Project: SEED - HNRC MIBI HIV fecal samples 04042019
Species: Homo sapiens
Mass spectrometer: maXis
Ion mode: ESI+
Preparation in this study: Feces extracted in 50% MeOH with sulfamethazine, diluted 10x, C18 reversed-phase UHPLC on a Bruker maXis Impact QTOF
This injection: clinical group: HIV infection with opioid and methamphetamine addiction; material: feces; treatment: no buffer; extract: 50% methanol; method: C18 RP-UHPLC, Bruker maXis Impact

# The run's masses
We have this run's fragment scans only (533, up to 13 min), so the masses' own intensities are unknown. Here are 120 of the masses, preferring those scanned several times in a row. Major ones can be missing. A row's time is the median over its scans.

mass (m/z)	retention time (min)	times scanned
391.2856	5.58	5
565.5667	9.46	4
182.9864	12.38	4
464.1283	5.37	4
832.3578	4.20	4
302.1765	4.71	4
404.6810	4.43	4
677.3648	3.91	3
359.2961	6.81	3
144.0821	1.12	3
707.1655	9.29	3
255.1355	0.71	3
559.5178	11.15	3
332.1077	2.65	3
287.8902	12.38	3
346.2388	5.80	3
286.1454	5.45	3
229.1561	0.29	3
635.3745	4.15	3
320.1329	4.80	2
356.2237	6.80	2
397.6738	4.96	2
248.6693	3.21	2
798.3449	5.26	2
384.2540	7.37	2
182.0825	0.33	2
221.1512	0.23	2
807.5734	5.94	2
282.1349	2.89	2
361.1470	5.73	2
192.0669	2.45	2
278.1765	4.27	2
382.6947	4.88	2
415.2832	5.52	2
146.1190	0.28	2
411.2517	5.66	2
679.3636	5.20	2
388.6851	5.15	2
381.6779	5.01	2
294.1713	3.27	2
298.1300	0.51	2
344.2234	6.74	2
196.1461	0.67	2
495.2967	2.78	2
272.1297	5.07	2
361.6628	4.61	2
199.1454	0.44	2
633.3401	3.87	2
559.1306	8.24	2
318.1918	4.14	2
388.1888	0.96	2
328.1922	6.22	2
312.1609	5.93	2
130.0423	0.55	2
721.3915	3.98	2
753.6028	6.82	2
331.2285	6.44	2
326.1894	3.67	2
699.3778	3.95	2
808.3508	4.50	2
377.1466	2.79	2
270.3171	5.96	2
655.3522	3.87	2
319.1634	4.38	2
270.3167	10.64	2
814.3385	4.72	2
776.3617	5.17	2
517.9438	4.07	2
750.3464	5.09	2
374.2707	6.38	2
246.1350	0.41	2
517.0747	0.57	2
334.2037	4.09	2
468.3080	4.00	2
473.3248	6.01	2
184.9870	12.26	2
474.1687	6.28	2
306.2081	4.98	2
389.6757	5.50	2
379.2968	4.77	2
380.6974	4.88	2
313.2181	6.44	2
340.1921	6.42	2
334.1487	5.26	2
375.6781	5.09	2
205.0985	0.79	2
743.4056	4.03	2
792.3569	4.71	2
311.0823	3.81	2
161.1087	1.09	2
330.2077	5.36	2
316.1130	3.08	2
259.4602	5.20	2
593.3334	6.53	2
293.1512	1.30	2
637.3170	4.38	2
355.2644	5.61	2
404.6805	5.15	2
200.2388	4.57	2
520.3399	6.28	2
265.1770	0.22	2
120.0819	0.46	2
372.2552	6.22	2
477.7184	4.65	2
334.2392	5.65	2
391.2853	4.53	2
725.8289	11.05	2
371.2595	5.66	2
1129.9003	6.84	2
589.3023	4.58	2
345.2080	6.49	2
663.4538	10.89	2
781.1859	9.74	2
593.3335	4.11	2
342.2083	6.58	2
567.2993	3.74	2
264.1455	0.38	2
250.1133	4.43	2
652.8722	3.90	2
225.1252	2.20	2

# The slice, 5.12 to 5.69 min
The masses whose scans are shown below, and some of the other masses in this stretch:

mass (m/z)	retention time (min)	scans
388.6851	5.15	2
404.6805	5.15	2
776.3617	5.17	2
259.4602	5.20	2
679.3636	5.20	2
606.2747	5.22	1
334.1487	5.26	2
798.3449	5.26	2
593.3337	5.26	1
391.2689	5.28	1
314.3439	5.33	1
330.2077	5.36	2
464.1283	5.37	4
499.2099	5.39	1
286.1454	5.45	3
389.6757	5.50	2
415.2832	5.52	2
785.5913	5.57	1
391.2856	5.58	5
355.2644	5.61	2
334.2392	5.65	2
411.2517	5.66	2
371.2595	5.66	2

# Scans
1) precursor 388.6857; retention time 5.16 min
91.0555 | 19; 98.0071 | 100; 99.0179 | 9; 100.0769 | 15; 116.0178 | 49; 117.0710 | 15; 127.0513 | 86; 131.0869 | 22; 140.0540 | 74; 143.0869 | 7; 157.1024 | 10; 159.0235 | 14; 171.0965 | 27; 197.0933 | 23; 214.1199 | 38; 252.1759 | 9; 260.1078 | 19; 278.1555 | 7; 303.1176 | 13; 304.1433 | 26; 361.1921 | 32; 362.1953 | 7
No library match. No formula scored well. Low-mass fragments fit 157.1024 C12H13+, 143.0869 C11H11+, 131.0869 C10H11+, 117.0710 C9H9+, 91.0555 C7H7+. Possible markers: 91.0555 (benzyl or tropylium).

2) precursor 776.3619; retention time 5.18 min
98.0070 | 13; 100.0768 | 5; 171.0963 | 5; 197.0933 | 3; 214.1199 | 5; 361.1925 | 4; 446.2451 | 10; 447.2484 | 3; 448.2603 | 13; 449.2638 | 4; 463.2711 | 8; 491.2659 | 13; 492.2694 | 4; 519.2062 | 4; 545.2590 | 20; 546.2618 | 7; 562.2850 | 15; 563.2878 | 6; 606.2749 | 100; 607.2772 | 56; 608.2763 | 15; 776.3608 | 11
C40H53N7O5S2, seen as [M+H]+; assigned to Cobicistat, CC(C)c1nc(CN(C)C(=O)NC(CCN2CCOCC2)C(=O)NC(CCC(Cc2ccccc2)NC(=O)OCc2cncs2)Cc2ccccc2)cs1. Confidence 0.93.
Candidates for C40H53N7O5S2 [M+H]+, with the chance of each:
Cobicistat, CC(C)c1nc(CN(C)C(=O)NC(CCN2CCOCC2)C(=O)NC(CCC(Cc2ccccc2)NC(=O)OCc2cncs2)Cc2ccccc2)cs1: 0.93
something else: 0.07
Assigned peaks:
776.3608 = precursor
214.1199 = C9H16N3O3+
171.0963 = C8H15N2S+ from *N(C)Cc1csc(C(C)C)n1
100.0768 = C5H10NO+ methylene-morpholinium
98.0070 = C4H4NS+ from *Cc1cncs1

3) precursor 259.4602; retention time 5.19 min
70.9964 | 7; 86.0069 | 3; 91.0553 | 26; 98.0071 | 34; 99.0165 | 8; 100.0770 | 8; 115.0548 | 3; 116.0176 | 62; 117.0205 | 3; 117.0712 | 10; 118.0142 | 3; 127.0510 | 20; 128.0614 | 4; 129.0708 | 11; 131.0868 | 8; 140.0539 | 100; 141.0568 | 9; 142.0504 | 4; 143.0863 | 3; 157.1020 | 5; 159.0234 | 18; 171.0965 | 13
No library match. No formula scored well.

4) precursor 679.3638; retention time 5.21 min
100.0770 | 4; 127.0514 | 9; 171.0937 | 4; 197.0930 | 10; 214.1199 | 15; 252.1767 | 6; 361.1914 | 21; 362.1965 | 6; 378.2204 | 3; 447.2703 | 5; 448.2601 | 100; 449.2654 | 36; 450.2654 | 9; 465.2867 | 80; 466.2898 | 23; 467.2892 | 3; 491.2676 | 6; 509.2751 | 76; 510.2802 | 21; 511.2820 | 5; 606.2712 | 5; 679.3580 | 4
Tentatively CC(C)c1nc(CN(C)C(=O)NC(CCN2CCOCC2)C(=O)NC(CCC(Cc2ccccc2)NC(=O)O)Cc2ccccc2)cs1 or a related isomer (C36H50N6O5S, [M+H]+). Confidence 0.52.
Candidates for C36H50N6O5S [M+H]+, with the chance of each:
CC(C)c1nc(CN(C)C(=O)NC(CCN2CCOCC2)C(=O)NC(CCC(Cc2ccccc2)NC(=O)O)Cc2ccccc2)cs1: 0.39
something else: 0.61
Assigned peaks:
214.1199 = C9H16N3O3+
197.0930 = C9H13N2O3+
171.0937 = C11H11N2+
127.0514 = C5H7N2O2+

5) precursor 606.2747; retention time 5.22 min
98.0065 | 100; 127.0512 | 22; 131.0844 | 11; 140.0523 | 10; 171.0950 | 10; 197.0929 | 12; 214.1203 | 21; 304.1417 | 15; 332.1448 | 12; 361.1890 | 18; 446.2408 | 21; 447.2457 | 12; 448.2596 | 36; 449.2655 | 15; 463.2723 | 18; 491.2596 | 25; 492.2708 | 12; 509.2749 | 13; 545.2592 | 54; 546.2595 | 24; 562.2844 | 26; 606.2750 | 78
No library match. No formula scored well. Neutral losses: CO2 to 562.2844, C2H4O2 to 546.2595.

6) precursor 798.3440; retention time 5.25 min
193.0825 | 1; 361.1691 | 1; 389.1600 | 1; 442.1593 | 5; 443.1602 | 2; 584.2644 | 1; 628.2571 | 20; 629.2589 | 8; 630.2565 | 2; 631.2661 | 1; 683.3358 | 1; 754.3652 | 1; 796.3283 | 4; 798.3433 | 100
C40H53N7O5S2, seen as [M+Na]+; assigned to Cobicistat, CC(C)c1nc(CN(C)C(=O)NC(CCN2CCOCC2)C(=O)NC(CCC(Cc2ccccc2)NC(=O)OCc2cncs2)Cc2ccccc2)cs1. Confidence 0.91.
Candidates for C40H53N7O5S2 [M+Na]+, with the chance of each:
Cobicistat, CC(C)c1nc(CN(C)C(=O)NC(CCN2CCOCC2)C(=O)NC(CCC(Cc2ccccc2)NC(=O)OCc2cncs2)Cc2ccccc2)cs1: 0.91
something else: 0.09

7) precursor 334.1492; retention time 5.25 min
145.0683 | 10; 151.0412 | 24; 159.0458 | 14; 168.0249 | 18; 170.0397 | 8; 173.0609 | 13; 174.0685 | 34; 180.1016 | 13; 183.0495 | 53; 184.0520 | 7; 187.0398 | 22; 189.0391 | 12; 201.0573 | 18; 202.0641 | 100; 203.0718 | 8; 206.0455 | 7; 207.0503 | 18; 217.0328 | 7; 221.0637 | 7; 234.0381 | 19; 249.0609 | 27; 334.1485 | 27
Composition C18H24NO3S+; not identified further. Confidence 0.93.
Assigned peaks:
334.1485 = precursor
249.0609 = C13H13O3S+ (C5H11N lost)
221.0637 = C12H13O2S+
217.0328 = C12H9O2S+
207.0503 = C11H11O2S+
203.0718 = C12H11O3+
201.0573 = C12H9O3+
189.0391 = C11H9OS+
187.0398 = C11H7O3+
183.0495 = C9H11O2S+
173.0609 = C11H9O2+
159.0458 = C10H7O2+
151.0412 = C8H7O3+
145.0683 = C7H13OS+

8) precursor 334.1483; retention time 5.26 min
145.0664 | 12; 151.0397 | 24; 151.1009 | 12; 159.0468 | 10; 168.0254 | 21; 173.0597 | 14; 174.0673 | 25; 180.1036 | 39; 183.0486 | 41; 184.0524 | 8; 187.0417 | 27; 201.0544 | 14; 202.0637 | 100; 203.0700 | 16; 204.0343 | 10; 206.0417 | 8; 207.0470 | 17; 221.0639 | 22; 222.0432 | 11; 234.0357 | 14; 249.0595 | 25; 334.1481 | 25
Ion C18H24NO3S+, likely [M+H]+ of C18H23NO3S; structure open. Confidence 0.87.
Candidates for C18H23NO3S [M+H]+, with the chance of each:
COc1cc(C=CC=CC(=O)N2CCCCC2)cc(SC)c1O (in silico): 0.12
COc1c(O)cc(C=CC=CC(=O)N2CCCCC2)cc1SC (in silico): 0.03
something else: 0.85
Assigned peaks:
334.1481 = precursor
249.0595 = C13H13O3S+ (C5H11N lost)
221.0639 = C12H13O2S+
201.0544 = C12H9O3+
187.0417 = C11H7O3+
183.0486 = C9H11O2S+
180.1036 = C10H14NO2+
173.0597 = C11H9O2+
159.0468 = C10H7O2+
151.0397 = C8H7O3+
145.0664 = C10H9O+

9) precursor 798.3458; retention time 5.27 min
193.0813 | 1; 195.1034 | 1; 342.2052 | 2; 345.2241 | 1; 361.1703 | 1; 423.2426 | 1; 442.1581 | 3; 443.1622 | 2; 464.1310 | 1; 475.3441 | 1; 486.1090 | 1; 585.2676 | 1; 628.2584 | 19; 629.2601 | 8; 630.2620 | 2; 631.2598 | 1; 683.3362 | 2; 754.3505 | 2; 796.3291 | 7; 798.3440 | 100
Likely Cobicistat, CC(C)c1nc(CN(C)C(=O)NC(CCN2CCOCC2)C(=O)NC(CCC(Cc2ccccc2)NC(=O)OCc2cncs2)Cc2ccccc2)cs1 (C40H53N7O5S2, [M+Na]+). A better scan would help confirm this. Confidence 0.81.
Candidates for C40H53N7O5S2 [M+Na]+, with the chance of each:
Cobicistat, CC(C)c1nc(CN(C)C(=O)NC(CCN2CCOCC2)C(=O)NC(CCC(Cc2ccccc2)NC(=O)OCc2cncs2)Cc2ccccc2)cs1: 0.81
something else: 0.19

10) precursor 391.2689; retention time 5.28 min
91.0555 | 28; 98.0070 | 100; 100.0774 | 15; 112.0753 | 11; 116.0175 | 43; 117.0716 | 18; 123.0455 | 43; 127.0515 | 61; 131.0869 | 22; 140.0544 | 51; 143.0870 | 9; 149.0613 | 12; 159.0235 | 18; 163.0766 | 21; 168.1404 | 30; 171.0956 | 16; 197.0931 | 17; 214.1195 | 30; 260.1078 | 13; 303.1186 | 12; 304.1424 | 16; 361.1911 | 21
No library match. No formula scored well. Low-mass fragments fit 143.0870 C11H11+, 131.0869 C10H11+, 117.0716 C9H9+, 91.0555 C7H7+. Possible markers: 91.0555 (benzyl or tropylium).

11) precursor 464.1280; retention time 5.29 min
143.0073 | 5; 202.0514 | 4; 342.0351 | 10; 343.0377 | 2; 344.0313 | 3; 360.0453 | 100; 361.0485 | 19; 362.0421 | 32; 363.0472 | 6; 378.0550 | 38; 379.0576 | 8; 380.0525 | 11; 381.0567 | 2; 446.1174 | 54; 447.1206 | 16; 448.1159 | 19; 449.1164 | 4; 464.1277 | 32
Tentatively COc1cc2c(cc1C(O)c1cccc(Cl)c1F)c(=O)c(C(=O)O)cn2C(CO)C(C)C or a related isomer (C23H23ClFNO6, [M+H]+). Confidence 0.50.
Candidates for C23H23ClFNO6 [M+H]+, with the chance of each:
COc1cc2c(cc1C(O)c1cccc(Cl)c1F)c(=O)c(C(=O)O)cn2C(CO)C(C)C: 0.30
COc1cc2c(cc1Cc1ccc(O)c(Cl)c1F)c(=O)c(C(=O)O)cn2C(CO)C(C)C: 0.22
COc1cc2c(cc1Cc1cccc(Cl)c1F)c(O)c(C(=O)O)c(=O)n2C(CO)C(C)C: 0.04
something else: 0.44
Assigned peaks:
464.1277 = precursor
446.1174 = C23H22ClFNO5+ (H2O lost)
380.0525 = C21H12ClFNO3+
378.0550 = C18H14ClFNO5+ (C5H10O lost)
360.0453 = C18H12ClFNO4+
143.0073 = C7H5ClF+

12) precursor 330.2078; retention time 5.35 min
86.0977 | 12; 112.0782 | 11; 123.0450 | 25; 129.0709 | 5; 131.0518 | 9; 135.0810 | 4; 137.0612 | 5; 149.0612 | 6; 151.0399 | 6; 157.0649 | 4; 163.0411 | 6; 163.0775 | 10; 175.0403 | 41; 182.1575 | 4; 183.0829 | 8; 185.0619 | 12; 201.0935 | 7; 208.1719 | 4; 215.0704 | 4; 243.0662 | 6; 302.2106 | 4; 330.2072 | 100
Ion C20H28NO3+, likely [M+H]+ of C20H27NO3; structure open. Confidence 0.75.
Candidates for C20H27NO3 [M+H]+, with the chance of each:
O=C(C=CC=CCCCCc1ccc(O)c(O)c1)N1CCCCC1 (in silico): 0.11
something else: 0.89
Assigned peaks:
330.2072 = precursor
215.0704 = C13H11O3+
208.1719 = C13H22NO+
201.0935 = C13H13O2+
185.0619 = C12H9O2+
183.0829 = C13H11O+
175.0403 = C10H7O3+
163.0775 = C10H11O2+
163.0411 = C9H7O3+
157.0649 = C11H9O+
151.0399 = C8H7O3+
149.0612 = C9H9O2+
137.0612 = C8H9O2+
135.0810 = C9H11O+
129.0709 = C10H9+
123.0450 = C7H7O2+
86.0977 = C5H12N+

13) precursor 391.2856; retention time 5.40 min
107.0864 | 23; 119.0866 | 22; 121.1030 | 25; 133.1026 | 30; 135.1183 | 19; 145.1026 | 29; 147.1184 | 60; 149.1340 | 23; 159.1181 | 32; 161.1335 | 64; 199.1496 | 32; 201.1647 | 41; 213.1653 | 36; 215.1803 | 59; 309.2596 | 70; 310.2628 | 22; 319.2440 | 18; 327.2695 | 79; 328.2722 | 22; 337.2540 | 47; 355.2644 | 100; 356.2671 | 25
Putatively 12-Ketolithocholic acid (C24H38O4, [M+H]+): CC(CCC(=O)O)C1CCC2C3CCC4CC(O)CCC4(C)C3CC(=O)C12C.
Assigned peaks:
355.2644 = C24H35O2+ (2 H2O lost)
337.2540 = C24H33O+ (3 H2O lost)
327.2695 = C23H35O+ (CH2O2 + H2O lost)
319.2440 = C24H31+
309.2596 = C23H33+
215.1803 = C16H23+
213.1653 = C16H21+
201.1647 = C15H21+
199.1496 = C15H19+
161.1335 = C12H17+
159.1181 = C12H15+
149.1340 = C11H17+
147.1184 = C11H15+
145.1026 = C11H13+
135.1183 = C10H15+
133.1026 = C10H13+
121.1030 = C9H13+
119.0866 = C9H11+
107.0864 = C8H11+

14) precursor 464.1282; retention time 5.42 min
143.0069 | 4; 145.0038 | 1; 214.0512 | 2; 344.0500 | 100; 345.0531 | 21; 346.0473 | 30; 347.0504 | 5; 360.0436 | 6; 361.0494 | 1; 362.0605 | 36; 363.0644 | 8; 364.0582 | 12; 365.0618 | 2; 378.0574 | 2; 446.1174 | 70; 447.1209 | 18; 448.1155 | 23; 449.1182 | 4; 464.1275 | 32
Ion C23H24ClFNO6+, likely [M+H]+ of C23H23ClFNO6; structure open. Confidence 0.98.
Candidates for C23H23ClFNO6 [M+H]+, with the chance of each:
COc1cc2c(cc1Cc1cccc(Cl)c1F)c(=O)c(C(=O)O)cn2C(CO)C(C)CO (in silico): 0.18
COc1cc(Cc2cccc(Cl)c2F)c2c(c1)N(C(CO)C(C)C)C(=O)C(C(=O)O)C2=O: 0.03
something else: 0.79
Assigned peaks:
464.1275 = precursor
446.1174 = C23H22ClFNO5+ (H2O lost)
360.0436 = C18H12ClFNO4+

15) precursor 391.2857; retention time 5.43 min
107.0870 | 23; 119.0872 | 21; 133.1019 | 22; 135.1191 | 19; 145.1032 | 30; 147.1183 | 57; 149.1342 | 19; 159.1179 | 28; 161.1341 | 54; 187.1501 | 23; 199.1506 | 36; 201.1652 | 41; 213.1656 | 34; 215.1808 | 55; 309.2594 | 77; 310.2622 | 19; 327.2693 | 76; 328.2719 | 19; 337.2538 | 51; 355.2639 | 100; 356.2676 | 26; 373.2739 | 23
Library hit: 12-Ketolithocholic acid; C24H38O4; [M+H]+; CC(CCC(=O)O)C1CCC2C3CCC4CC(O)CCC4(C)C3CC(=O)C12C.
Assigned peaks:
373.2739 = C24H37O3+ (H2O lost)
355.2639 = C24H35O2+ (2 H2O lost)
337.2538 = C24H33O+ (3 H2O lost)
327.2693 = C23H35O+ (CH2O2 + H2O lost)
309.2594 = C23H33+
215.1808 = C16H23+
213.1656 = C16H21+
201.1652 = C15H21+
199.1506 = C15H19+
187.1501 = C14H19+
161.1341 = C12H17+
159.1179 = C12H15+
149.1342 = C11H17+
147.1183 = C11H15+
145.1032 = C11H13+
135.1191 = C10H15+
133.1019 = C10H13+
119.0872 = C9H11+
107.0870 = C8H11+

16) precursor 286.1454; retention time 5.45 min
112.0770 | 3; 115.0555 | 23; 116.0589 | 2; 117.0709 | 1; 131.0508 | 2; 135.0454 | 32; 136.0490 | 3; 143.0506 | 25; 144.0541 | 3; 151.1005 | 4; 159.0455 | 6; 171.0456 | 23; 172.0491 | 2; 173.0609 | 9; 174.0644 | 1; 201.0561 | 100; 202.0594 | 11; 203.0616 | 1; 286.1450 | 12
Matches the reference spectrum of Piperine. Formula C17H19NO3, ion [M+H]+, structure C(C=Cc1ccc2c(c1)OCO2)=CC(=O)N1CCCCC1.
Assigned peaks:
286.1450 = precursor
201.0561 = C12H9O3+ from *C(=O)C=CC=Cc1ccc2c(c1)OCO2
173.0609 = C11H9O2+ from *C=CC=Cc1ccc2c(c1)OCO2
171.0456 = C11H7O2+
159.0455 = C10H7O2+
143.0506 = C10H7O+
135.0454 = C8H7O2+
117.0709 = C9H9+
115.0555 = C9H7+
112.0770 = C6H10NO+ from *C(=O)N1CCCCC1

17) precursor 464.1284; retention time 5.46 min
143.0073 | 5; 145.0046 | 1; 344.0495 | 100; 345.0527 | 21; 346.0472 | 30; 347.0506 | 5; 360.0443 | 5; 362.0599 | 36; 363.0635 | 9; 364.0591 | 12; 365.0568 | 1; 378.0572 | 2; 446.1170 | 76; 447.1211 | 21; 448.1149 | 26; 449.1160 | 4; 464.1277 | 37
Ion C23H24ClFNO6+, likely [M+H]+ of C23H23ClFNO6; structure open. Confidence 0.98.
Candidates for C23H23ClFNO6 [M+H]+, with the chance of each:
COc1cc2c(cc1Cc1cccc(Cl)c1F)c(=O)c(C(=O)O)cn2C(CO)C(C)CO (in silico): 0.18
COc1cc(Cc2cccc(Cl)c2F)c2c(c1)N(C(CO)C(C)C)C(=O)C(C(=O)O)C2=O: 0.03
something else: 0.79
Assigned peaks:
464.1277 = precursor
446.1170 = C23H22ClFNO5+ (H2O lost)
360.0443 = C18H12ClFNO4+
143.0073 = C7H5ClF+

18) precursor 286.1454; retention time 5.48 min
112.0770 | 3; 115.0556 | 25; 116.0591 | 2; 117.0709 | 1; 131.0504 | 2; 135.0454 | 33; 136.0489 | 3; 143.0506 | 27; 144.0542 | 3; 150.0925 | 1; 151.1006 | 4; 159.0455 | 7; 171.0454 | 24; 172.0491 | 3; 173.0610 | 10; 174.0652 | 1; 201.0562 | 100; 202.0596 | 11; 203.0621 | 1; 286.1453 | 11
Level 2: Piperine | C17H19NO3 | [M+H]+ | O=C(C=CC=Cc1ccc2c(c1)OCO2)N1CCCCC1 Regioisomers cannot be ruled out by MS2.
Assigned peaks:
286.1453 = precursor
201.0562 = C12H9O3+ from *C(=O)C=CC=Cc1ccc2c(c1)OCO2
173.0610 = C11H9O2+ from *C=CC=Cc1ccc2c(c1)OCO2
171.0454 = C11H7O2+
159.0455 = C10H7O2+
150.0925 = C9H12NO+
143.0506 = C10H7O+
135.0454 = C8H7O2+
131.0504 = C9H7O+
117.0709 = C9H9+
115.0556 = C9H7+
112.0770 = C6H10NO+ from *C(=O)N1CCCCC1

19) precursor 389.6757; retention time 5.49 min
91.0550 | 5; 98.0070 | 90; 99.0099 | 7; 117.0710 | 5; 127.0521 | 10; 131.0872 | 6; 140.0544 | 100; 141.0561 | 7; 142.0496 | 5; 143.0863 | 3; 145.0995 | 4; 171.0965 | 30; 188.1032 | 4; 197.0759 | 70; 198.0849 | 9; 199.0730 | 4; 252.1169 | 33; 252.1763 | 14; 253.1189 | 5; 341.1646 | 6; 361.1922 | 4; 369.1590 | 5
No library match. No formula scored well. Low-mass fragments fit 131.0872 C10H11+, 117.0710 C9H9+, 91.0550 C7H7+.

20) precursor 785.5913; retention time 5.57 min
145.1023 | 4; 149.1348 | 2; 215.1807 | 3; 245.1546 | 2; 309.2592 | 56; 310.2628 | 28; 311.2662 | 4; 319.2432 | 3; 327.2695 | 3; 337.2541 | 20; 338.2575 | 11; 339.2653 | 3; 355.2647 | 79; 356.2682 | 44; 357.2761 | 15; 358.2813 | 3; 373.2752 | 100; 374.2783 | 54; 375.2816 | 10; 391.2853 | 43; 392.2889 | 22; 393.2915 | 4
Best ion formula, uncertain: C48H81O8+. Confidence 0.58.
Assigned peaks:
391.2853 = C24H39O4+
373.2752 = C24H37O3+
355.2647 = C24H35O2+
337.2541 = C24H33O+
309.2592 = C23H33+

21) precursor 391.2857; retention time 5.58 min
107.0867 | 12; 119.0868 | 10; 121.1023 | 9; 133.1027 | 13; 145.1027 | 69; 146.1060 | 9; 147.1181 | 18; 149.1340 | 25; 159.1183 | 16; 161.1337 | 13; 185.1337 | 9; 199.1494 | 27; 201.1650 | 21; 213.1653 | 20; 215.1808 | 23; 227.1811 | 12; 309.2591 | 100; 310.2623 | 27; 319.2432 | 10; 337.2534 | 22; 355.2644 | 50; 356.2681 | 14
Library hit: 12-Ketolithocholic acid; C24H38O4; [M+H]+; O=C1CC2C(CCC3CC(O)CCC32C)C2CCC(C(C)CCC(=O)O)C12C.
Assigned peaks:
355.2644 = C24H35O2+ (2 H2O lost)
337.2534 = C24H33O+ (3 H2O lost)
319.2432 = C24H31+
309.2591 = C23H33+
227.1811 = C17H23+
215.1808 = C16H23+
213.1653 = C16H21+
201.1650 = C15H21+
199.1494 = C15H19+
185.1337 = C14H17+
161.1337 = C12H17+
159.1183 = C12H15+
149.1340 = C11H17+
147.1181 = C11H15+
145.1027 = C11H13+
133.1027 = C10H13+
121.1023 = C9H13+
119.0868 = C9H11+
107.0867 = C8H11+

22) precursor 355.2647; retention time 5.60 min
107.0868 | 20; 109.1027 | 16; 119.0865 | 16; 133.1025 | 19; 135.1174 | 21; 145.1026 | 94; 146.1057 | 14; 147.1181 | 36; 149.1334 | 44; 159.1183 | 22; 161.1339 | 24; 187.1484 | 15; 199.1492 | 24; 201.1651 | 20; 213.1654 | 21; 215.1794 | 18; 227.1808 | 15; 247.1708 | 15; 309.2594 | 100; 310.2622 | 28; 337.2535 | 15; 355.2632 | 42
This mass peaks at the same time as that of scan 13, and the two masses fit one molecule, C24H38O4, as [M+H]+ there and [M+H-2H2O]+ here. That would make the ion C24H35O2+.
Assigned peaks:
355.2632 = precursor
337.2535 = C24H33O+ (H2O lost)
309.2594 = C23H33+ (CH2O2 lost)
247.1708 = C16H23O2+
227.1808 = C17H23+
215.1794 = C16H23+
213.1654 = C16H21+
201.1651 = C15H21+
199.1492 = C15H19+
187.1484 = C14H19+
161.1339 = C12H17+
159.1183 = C12H15+
149.1334 = C11H17+
147.1181 = C11H15+
145.1026 = C11H13+
135.1174 = C10H15+
133.1025 = C10H13+
119.0865 = C9H11+
109.1027 = C8H13+
107.0868 = C8H11+

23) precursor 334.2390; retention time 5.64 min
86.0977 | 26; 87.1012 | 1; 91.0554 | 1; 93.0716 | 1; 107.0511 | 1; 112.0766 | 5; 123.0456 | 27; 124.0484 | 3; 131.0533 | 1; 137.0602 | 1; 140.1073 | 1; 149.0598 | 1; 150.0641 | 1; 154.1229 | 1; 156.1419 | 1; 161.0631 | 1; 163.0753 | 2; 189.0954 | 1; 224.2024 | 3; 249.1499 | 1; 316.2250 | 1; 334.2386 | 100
Ion C20H32NO3+, likely [M+H]+ of C20H31NO3; structure open. Confidence 0.99.
Candidates for C20H31NO3 [M+H]+, with the chance of each:
O=C(CCCCCCCCc1ccc(O)c(O)c1)N1CCCCC1 (in silico): 0.23
something else: 0.77
Assigned peaks:
334.2386 = precursor
224.2024 = C14H26NO+
163.0753 = C10H11O2+
140.1073 = C8H14NO+
137.0602 = C8H9O2+
123.0456 = C7H7O2+
112.0766 = C6H10NO+
86.0977 = C5H12N+

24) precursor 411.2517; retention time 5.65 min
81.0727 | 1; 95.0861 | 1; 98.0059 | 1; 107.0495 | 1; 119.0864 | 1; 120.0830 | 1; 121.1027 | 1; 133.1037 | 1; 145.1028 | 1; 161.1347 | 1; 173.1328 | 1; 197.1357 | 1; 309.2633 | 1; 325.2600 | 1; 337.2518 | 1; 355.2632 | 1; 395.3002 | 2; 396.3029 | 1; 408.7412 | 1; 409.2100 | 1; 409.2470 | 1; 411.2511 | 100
Ion C24H36NaO4+, likely [M+Na]+ of C24H36O4; structure open. A better scan would help confirm this. Confidence 0.86.
Candidates for C24H36O4 [M+Na]+, with the chance of each:
3,12-Diketocholanic acid, CC(CCC(=O)O)C1CCC2C3CCC4CC(=O)CCC4(C)C3CC(=O)C12C: 0.40
3,7-Diketocholanic acid, CC(CCC(=O)O)C1CCC2C3C(=O)CC4CC(=O)CCC4(C)C3CCC12C: 0.09
7,12-Dioxo-5beta-cholan-24-oic acid, CC(CCC(=O)O)C1CCC2C3C(=O)CC4CCCCC4(C)C3CC(=O)C12C: 0.04
CC(CCCO)C1CCC2C3C(=O)CC4CC(=O)CCC4(C)C3CC(=O)C12C: 0.03
something else: 0.44
Assigned peaks:
337.2518 = C22H34NaO+ (C2H2O3 lost)
197.1357 = C15H17+
161.1347 = C12H17+
145.1028 = C11H13+
133.1037 = C10H13+
121.1027 = C9H13+
119.0864 = C9H11+
107.0495 = C7H7O+
95.0861 = C7H11+

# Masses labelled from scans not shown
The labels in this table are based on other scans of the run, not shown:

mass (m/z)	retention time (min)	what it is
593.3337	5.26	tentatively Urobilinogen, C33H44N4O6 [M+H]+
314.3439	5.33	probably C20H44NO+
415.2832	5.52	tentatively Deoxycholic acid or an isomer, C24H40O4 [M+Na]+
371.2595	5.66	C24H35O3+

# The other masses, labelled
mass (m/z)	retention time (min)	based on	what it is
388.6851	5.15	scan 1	not assigned
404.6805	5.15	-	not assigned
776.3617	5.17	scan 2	Cobicistat, C40H53N7O5S2 [M+H]+
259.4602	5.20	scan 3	not assigned
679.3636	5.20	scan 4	tentatively CC(C)c1nc(CN(C)C(=O)NC(CCN2CCOCC2)C(=O)NC(CCC(Cc2ccccc2)NC(=O)O)Cc2ccccc2)cs1 or an isomer, C36H50N6O5S [M+H]+
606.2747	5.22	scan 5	not assigned
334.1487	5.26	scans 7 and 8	probably C18H23NO3S [M+H]+
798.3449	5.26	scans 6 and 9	Cobicistat, C40H53N7O5S2 [M+Na]+
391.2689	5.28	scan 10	not assigned
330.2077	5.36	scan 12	probably C20H27NO3 [M+H]+
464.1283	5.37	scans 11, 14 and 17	tentatively COc1cc2c(cc1C(O)c1cccc(Cl)c1F)c(=O)c(C(=O)O)cn2C(CO)C(C)C or an isomer, C23H23ClFNO6 [M+H]+
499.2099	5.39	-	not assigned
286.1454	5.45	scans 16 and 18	putatively Piperine, C17H19NO3 [M+H]+
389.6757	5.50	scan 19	not assigned
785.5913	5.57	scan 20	tentatively C48H81O8+
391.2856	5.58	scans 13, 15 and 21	putatively 12-Ketolithocholic acid, C24H38O4 [M+H]+
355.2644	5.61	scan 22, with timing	probably [M+H-2H2O]+ of the molecule that gives 391.2856 (putatively 12-Ketolithocholic acid)
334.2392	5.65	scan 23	probably C20H31NO3 [M+H]+
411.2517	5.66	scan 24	probably C24H36O4 [M+Na]+

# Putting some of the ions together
- At 5.58 min, 2 masses probably come from one molecule, putatively 12-Ketolithocholic acid (C24H38O4): 391.2856 [M+H]+ and 355.2644 [M+H-2H2O]+.